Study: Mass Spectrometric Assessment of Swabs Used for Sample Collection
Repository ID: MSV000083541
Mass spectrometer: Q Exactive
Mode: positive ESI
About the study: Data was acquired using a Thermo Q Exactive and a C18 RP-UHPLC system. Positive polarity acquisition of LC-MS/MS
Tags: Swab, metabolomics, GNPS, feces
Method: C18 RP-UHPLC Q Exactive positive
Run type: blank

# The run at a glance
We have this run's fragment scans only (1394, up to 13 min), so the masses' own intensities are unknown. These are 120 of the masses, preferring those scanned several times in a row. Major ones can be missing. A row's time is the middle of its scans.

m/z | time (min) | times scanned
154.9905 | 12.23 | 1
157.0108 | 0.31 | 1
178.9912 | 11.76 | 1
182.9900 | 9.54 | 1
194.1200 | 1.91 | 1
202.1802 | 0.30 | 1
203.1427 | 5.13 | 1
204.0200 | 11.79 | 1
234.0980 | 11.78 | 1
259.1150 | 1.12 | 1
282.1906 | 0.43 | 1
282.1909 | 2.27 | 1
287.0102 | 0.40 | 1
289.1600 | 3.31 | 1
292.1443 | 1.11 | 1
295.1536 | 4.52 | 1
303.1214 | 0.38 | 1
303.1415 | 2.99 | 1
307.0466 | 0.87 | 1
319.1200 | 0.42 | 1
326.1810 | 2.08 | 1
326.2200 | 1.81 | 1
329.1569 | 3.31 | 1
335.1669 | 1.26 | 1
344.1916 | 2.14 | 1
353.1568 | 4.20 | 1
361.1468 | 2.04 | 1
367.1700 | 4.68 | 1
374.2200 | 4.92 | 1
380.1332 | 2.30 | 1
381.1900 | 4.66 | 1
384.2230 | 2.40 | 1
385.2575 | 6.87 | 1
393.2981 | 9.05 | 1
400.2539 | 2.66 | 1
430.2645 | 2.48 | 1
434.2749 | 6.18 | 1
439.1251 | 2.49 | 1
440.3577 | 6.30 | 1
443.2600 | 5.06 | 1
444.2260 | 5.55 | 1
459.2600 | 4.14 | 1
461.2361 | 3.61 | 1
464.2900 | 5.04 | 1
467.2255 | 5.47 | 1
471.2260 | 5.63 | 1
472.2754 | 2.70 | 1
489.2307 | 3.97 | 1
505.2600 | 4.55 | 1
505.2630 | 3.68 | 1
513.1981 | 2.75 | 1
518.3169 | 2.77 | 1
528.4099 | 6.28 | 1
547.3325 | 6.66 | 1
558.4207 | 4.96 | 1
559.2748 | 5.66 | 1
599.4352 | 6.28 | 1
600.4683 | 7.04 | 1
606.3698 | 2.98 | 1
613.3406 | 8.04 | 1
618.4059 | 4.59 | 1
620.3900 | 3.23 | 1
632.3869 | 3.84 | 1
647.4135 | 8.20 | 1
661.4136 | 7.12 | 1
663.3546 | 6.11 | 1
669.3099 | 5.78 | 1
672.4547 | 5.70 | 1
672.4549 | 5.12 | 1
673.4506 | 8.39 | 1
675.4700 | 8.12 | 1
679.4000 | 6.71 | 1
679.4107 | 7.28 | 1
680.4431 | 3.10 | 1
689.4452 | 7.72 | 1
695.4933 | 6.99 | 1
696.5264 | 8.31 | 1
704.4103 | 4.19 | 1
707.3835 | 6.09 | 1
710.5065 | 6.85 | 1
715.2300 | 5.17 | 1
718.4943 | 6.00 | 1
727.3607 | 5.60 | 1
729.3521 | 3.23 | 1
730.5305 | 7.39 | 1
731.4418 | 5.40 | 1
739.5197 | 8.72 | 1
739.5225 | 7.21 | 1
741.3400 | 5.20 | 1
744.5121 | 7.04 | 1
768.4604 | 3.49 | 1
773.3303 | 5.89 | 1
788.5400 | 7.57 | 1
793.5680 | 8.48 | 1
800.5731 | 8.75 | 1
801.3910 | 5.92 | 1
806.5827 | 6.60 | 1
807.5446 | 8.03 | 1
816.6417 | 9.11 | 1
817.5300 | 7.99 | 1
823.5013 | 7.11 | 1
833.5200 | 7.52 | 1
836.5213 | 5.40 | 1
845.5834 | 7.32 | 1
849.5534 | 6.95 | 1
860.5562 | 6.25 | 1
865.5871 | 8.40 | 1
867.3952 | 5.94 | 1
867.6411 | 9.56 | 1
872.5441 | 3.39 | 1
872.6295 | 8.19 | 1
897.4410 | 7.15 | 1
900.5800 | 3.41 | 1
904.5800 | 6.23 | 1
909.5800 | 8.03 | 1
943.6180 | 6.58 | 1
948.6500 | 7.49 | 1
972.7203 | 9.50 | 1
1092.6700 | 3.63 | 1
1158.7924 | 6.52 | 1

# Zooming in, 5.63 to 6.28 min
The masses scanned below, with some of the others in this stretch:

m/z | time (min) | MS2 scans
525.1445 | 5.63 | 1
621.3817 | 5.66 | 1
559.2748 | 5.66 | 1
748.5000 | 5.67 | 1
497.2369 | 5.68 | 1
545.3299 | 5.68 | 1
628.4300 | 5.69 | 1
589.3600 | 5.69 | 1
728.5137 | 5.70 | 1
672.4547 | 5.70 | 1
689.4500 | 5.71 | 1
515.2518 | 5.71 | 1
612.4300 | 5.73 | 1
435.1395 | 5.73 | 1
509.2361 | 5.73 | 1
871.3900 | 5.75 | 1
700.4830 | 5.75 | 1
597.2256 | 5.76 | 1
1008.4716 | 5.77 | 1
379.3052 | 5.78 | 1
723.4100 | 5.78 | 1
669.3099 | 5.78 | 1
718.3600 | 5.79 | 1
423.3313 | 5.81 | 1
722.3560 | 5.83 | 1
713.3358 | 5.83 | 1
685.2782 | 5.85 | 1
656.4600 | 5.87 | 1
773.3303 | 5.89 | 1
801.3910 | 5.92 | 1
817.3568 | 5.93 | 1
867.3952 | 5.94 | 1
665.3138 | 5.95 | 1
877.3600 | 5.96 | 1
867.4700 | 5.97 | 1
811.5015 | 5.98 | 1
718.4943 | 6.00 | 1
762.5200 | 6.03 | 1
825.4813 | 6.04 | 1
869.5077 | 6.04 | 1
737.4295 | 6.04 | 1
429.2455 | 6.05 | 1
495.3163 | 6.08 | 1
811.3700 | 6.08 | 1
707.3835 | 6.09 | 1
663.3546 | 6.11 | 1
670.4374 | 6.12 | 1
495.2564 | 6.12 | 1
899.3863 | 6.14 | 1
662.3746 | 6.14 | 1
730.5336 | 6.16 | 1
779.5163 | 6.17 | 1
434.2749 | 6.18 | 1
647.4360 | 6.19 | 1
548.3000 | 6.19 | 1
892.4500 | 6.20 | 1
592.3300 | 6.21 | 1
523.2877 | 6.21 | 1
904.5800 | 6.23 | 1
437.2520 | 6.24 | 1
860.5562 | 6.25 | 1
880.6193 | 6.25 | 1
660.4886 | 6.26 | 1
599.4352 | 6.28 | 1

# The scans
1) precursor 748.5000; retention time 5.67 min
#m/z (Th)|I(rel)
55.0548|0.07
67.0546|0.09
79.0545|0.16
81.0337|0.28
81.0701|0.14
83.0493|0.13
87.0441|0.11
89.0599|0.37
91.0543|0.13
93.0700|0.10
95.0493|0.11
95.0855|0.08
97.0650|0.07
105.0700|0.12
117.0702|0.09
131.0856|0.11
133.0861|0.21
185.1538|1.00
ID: Small ions: 89.0599 C4H9O2+, 83.0493 C5H7O+, 81.0701 C6H9+, 81.0337 C5H5O+, 79.0545 C6H7+. Ranked ion formulas (unconfirmed): C42H70NO10+ 0.65. If right, neutral C42H69NO10, [M+H]+.

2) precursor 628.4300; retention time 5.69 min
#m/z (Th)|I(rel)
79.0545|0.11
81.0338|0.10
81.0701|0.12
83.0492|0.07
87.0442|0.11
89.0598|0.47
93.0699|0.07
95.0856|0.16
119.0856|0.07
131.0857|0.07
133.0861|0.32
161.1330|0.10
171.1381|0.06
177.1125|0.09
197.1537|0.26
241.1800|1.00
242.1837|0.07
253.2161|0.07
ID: Likely formula C30H58O12 ([M+NH4]+, ion C30H62NO12+).

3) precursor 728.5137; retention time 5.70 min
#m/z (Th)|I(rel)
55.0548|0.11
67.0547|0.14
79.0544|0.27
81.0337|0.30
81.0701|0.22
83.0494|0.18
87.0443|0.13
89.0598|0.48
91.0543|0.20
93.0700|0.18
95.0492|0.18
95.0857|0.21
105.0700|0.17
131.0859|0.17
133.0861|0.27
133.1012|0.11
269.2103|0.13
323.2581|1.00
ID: Tentative composition C36H74NO13+.

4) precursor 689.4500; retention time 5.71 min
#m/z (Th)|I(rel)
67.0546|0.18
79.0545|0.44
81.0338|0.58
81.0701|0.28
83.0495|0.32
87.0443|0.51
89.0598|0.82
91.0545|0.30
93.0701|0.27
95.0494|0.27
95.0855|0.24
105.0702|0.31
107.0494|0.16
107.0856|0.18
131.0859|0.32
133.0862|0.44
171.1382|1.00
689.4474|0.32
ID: Small ions: 171.1382 C10H19O2+, 89.0598 C4H9O2+, 87.0443 C4H7O2+, 81.0338 C5H5O+, 79.0545 C6H7+. Ranked ion formulas (unconfirmed): C36H65O12+ 0.14.

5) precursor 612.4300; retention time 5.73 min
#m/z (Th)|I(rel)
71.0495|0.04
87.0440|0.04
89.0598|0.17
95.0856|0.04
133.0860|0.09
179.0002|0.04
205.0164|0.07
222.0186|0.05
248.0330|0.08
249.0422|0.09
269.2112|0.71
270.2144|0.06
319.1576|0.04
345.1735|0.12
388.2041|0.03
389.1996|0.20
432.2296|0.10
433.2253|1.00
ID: Small ions: 89.0598 C4H9O2+.

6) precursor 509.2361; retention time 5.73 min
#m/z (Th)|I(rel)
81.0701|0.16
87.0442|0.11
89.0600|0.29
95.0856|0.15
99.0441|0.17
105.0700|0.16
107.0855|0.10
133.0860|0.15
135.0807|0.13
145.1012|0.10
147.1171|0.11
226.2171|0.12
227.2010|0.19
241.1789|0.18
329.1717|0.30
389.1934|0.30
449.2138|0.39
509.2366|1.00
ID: Losses from the precursor: C6H12O6 to 329.1717. Likely formula C24H38O10 ([M+Na]+, ion C24H38NaO10+).

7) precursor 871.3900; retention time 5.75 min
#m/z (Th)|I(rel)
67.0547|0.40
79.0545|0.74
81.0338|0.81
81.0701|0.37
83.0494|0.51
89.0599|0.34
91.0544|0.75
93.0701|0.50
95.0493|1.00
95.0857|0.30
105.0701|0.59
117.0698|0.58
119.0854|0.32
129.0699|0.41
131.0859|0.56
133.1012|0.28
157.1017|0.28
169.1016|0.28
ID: Small ions: 105.0701 C8H9+, 95.0493 C6H7O+, 91.0544 C7H7+, 81.0338 C5H5O+, 79.0545 C6H7+.

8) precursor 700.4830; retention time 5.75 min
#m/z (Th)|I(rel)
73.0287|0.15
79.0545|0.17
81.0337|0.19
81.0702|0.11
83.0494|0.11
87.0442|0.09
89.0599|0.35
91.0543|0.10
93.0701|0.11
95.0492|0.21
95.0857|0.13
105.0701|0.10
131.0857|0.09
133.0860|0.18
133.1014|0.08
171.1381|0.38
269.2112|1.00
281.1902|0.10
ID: Small ions: 171.1381 C10H19O2+, 95.0492 C6H7O+, 89.0599 C4H9O2+, 81.0337 C5H5O+, 79.0545 C6H7+. Ranked ion formulas (unconfirmed): C34H70NO13+ 0.32.

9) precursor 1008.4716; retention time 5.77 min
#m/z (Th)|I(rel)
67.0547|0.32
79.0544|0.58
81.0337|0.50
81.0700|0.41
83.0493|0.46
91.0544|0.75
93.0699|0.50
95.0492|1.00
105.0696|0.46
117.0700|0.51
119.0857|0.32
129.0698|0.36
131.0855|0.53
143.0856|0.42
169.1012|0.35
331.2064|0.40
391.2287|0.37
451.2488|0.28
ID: Small ions: 131.0855 C10H11+, 117.0700 C9H9+, 95.0492 C6H7O+, 91.0544 C7H7+, 79.0544 C6H7+.

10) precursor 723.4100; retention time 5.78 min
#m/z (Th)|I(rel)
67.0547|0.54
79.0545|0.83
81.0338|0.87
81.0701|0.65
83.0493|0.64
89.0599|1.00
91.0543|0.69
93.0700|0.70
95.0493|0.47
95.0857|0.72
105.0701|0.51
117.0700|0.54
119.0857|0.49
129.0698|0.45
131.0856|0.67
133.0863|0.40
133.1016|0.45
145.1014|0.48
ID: Small ions: 95.0857 C7H11+, 93.0700 C7H9+, 89.0599 C4H9O2+, 81.0338 C5H5O+, 79.0545 C6H7+. Ranked ion formulas (unconfirmed): C42H59O10+ 0.73. If right, neutral C42H58O10, [M+H]+.

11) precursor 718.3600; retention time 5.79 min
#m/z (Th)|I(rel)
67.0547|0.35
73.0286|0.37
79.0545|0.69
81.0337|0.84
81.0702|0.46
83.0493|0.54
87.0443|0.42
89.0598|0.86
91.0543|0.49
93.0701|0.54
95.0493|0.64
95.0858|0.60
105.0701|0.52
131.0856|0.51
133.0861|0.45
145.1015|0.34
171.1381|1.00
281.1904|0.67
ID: Tentative composition C34H56NO15+.

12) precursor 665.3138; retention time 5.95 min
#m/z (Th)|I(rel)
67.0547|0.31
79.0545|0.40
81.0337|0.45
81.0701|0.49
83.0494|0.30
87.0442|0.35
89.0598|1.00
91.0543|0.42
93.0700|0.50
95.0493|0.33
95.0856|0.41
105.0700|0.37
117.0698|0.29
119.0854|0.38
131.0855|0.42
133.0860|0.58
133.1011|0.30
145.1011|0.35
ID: Small ions: 93.0700 C7H9+, 91.0543 C7H7+, 89.0598 C4H9O2+, 81.0701 C6H9+, 81.0337 C5H5O+. Ranked ion formulas (unconfirmed): C29H49N2O15+ 0.15; C34H49O13+ 0.12; C32H50NaO13+ 0.11.

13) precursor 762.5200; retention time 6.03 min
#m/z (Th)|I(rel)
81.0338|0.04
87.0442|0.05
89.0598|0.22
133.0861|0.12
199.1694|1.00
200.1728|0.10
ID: Likely CCCCCCCCCC(=O)OCCOCCOCCOCCOCCOCCOCCOCCOCCOCCOCCOCCOCCO (C36H72O15, [M+NH4]+).
Ranked candidates for C36H72O15 [M+NH4]+: CCCCCCCCCC(=O)OCCOCCOCCOCCOCCOCCOCCOCCOCCOCCOCCOCCOCCO, p=0.71; not listed, p=0.29

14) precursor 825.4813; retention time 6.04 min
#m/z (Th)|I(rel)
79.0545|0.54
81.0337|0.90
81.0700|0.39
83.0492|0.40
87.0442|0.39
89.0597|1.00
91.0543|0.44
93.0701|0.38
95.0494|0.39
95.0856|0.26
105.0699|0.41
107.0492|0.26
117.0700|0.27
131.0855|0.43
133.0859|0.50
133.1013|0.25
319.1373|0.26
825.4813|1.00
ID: Small ions: 131.0855 C10H11+, 91.0543 C7H7+, 89.0597 C4H9O2+, 81.0337 C5H5O+, 79.0545 C6H7+.

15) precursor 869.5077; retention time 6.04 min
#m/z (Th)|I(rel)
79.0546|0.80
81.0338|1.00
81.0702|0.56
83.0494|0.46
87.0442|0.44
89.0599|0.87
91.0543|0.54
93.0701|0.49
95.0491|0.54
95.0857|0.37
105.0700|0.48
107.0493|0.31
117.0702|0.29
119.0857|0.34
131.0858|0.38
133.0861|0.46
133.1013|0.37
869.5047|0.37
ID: Small ions: 95.0491 C6H7O+, 89.0599 C4H9O2+, 81.0702 C6H9+, 81.0338 C5H5O+, 79.0546 C6H7+.

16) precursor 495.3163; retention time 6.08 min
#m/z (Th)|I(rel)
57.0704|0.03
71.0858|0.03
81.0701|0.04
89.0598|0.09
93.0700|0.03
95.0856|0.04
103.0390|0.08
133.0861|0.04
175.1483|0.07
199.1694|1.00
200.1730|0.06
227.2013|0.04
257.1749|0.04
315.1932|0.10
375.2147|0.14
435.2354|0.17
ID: Likely formula C24H46O10 ([M+H]+, ion C24H47O10+).

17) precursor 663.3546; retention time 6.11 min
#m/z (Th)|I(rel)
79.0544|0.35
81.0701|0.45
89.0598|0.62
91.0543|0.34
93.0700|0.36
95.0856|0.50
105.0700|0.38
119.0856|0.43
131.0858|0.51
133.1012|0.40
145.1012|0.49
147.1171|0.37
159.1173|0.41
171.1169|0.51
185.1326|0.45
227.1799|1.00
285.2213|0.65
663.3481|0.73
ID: Small ions: 171.1169 C13H15+, 145.1012 C11H13+, 131.0858 C10H11+, 95.0856 C7H11+, 89.0598 C4H9O2+. Ranked ion formulas (unconfirmed): C27H55N2O16+ 0.17; C39H51O9+ 0.13.

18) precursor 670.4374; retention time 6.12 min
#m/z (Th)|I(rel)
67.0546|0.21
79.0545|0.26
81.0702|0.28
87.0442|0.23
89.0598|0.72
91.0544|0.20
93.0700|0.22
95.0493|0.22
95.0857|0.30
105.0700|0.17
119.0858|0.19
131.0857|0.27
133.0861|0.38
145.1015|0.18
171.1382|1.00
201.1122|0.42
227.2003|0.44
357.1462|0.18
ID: Small ions: 171.1382 C10H19O2+, 131.0857 C10H11+, 95.0857 C7H11+, 89.0598 C4H9O2+, 81.0702 C6H9+. Ranked ion formulas (unconfirmed): C32H64NO13+ 0.59. If right, neutral C32H60O13, [M+NH4]+.

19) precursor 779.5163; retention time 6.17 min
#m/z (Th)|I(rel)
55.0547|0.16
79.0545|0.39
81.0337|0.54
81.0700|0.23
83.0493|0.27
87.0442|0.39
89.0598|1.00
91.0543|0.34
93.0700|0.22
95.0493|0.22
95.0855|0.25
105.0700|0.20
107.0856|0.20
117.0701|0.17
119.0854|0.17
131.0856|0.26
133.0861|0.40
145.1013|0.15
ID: Small ions: 91.0543 C7H7+, 89.0598 C4H9O2+, 87.0442 C4H7O2+, 81.0337 C5H5O+, 79.0545 C6H7+.

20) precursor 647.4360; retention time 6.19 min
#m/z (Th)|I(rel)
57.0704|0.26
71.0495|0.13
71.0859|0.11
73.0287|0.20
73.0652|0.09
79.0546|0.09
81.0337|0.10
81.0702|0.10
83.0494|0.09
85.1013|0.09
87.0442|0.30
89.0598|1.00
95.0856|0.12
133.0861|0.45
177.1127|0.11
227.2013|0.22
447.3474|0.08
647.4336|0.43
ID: Tentative composition C34H63O11+.

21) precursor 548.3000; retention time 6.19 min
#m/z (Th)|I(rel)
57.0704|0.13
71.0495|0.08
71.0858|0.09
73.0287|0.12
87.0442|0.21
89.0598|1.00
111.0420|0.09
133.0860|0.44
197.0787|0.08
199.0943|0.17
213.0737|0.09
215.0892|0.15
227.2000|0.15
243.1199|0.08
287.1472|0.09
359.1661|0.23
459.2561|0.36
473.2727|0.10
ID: Small ions: 89.0598 C4H9O2+, 87.0442 C4H7O2+, 73.0287 C3H5O2+, 71.0858 C5H11+, 57.0704 C4H9+.

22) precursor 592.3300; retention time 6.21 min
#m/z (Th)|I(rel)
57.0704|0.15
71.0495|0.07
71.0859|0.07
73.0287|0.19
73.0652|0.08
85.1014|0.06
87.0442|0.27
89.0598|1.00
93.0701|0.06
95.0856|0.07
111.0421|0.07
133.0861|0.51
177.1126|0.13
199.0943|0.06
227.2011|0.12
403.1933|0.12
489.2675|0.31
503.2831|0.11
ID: Small ions: 89.0598 C4H9O2+, 87.0442 C4H7O2+, 73.0652 C4H9O+, 73.0287 C3H5O2+, 57.0704 C4H9+. Ranked ion formulas (unconfirmed): C32H50NO7S+ 0.31.

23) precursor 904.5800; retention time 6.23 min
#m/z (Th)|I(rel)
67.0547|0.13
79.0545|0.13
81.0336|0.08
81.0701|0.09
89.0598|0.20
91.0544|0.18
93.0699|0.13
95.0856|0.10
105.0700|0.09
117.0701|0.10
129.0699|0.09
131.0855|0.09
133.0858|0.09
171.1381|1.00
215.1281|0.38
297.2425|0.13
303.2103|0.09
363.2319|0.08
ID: Small ions: 171.1381 C10H19O2+, 93.0699 C7H9+, 91.0544 C7H7+, 89.0598 C4H9O2+, 79.0545 C6H7+.

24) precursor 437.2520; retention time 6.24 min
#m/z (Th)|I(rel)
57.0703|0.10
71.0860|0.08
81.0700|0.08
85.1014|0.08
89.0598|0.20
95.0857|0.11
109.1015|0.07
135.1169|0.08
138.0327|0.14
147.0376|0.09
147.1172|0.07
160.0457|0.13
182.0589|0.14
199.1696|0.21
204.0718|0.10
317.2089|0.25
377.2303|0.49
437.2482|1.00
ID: Losses from the precursor: C2H4O2 to 377.2303. Small ions: 135.1169 C10H15+, 95.0857 C7H11+, 89.0598 C4H9O2+, 71.0860 C5H11+, 57.0703 C4H9+.

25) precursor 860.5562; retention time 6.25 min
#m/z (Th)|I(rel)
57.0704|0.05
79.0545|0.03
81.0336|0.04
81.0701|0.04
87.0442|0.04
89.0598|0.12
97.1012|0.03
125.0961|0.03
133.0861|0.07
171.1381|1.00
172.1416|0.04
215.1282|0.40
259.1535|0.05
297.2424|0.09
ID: Tentative composition C39H83NNaO17+. Another ion of the same compound would help confirm this.

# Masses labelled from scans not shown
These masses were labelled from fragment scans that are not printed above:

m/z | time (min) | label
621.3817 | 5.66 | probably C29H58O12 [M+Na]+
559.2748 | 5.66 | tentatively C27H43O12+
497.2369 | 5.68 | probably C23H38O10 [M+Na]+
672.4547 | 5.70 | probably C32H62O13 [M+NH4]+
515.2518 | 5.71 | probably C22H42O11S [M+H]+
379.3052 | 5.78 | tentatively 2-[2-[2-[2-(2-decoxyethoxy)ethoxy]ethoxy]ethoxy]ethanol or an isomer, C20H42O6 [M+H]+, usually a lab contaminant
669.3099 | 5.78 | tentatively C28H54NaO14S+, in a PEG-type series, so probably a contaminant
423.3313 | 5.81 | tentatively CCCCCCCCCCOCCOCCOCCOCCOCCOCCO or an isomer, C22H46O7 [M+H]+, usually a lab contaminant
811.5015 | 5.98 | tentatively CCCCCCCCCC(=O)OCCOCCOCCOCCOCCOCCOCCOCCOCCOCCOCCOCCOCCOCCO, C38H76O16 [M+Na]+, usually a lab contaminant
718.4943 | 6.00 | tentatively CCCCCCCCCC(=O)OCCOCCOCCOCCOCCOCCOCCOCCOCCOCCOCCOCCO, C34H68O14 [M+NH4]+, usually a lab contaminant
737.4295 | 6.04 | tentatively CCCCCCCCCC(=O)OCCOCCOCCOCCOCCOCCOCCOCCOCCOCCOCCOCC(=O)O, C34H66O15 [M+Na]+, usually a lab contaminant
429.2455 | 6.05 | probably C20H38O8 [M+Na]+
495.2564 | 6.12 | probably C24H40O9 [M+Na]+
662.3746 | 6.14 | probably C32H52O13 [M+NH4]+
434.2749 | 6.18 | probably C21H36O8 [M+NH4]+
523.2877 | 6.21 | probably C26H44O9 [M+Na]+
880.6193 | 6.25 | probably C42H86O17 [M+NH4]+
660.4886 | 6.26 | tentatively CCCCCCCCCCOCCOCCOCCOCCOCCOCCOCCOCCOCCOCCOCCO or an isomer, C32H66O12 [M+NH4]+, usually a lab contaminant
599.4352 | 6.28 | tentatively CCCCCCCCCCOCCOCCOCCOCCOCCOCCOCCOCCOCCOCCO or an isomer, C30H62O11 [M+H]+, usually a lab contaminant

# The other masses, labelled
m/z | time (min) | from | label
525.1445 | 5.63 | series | likely an ethoxylated polymer, in a series 44.026 Da apart in neutral mass
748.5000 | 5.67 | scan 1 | unknown
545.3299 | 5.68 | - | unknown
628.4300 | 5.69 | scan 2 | probably C30H58O12 [M+NH4]+
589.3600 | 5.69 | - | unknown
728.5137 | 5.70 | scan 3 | tentatively C36H74NO13+
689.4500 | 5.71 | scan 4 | unknown
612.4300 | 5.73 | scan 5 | unknown
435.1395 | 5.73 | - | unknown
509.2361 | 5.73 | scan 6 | probably C24H38O10 [M+Na]+
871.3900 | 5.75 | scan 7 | unknown
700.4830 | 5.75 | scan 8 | unknown
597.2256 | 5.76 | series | likely an ethoxylated polymer, in a series 44.026 Da apart in neutral mass
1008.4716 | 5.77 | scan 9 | unknown
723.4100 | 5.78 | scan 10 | unknown
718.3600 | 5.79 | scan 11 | tentatively C34H56NO15+
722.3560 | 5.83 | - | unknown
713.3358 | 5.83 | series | likely an ethoxylated polymer, in a series 44.026 Da apart in neutral mass
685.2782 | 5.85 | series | likely an ethoxylated polymer, in a series 44.026 Da apart in neutral mass
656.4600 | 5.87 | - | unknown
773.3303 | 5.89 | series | likely an ethoxylated polymer, in a series 44.026 Da apart in neutral mass
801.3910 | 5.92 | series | likely an ethoxylated polymer, in a series 44.026 Da apart in neutral mass
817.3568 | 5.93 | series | likely an ethoxylated polymer, in a series 44.026 Da apart in neutral mass
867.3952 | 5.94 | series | likely an ethoxylated polymer, in a series 44.026 Da apart in neutral mass
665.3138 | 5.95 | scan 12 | unknown
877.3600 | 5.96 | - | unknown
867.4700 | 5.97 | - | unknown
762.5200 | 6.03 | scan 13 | likely CCCCCCCCCC(=O)OCCOCCOCCOCCOCCOCCOCCOCCOCCOCCOCCOCCOCCO, C36H72O15 [M+NH4]+, usually a lab contaminant
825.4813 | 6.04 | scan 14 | unknown
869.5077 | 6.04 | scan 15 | unknown
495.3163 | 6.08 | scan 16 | probably C24H46O10 [M+H]+
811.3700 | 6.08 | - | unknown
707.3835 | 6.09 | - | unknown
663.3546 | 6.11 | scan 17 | unknown
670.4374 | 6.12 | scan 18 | unknown
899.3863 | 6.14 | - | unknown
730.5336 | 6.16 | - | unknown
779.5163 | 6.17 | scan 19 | unknown
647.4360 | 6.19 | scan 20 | tentatively C34H63O11+
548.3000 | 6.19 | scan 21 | unknown
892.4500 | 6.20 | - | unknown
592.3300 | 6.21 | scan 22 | unknown
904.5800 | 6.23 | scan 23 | unknown
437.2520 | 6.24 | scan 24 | unknown
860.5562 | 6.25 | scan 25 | tentatively C39H83NNaO17+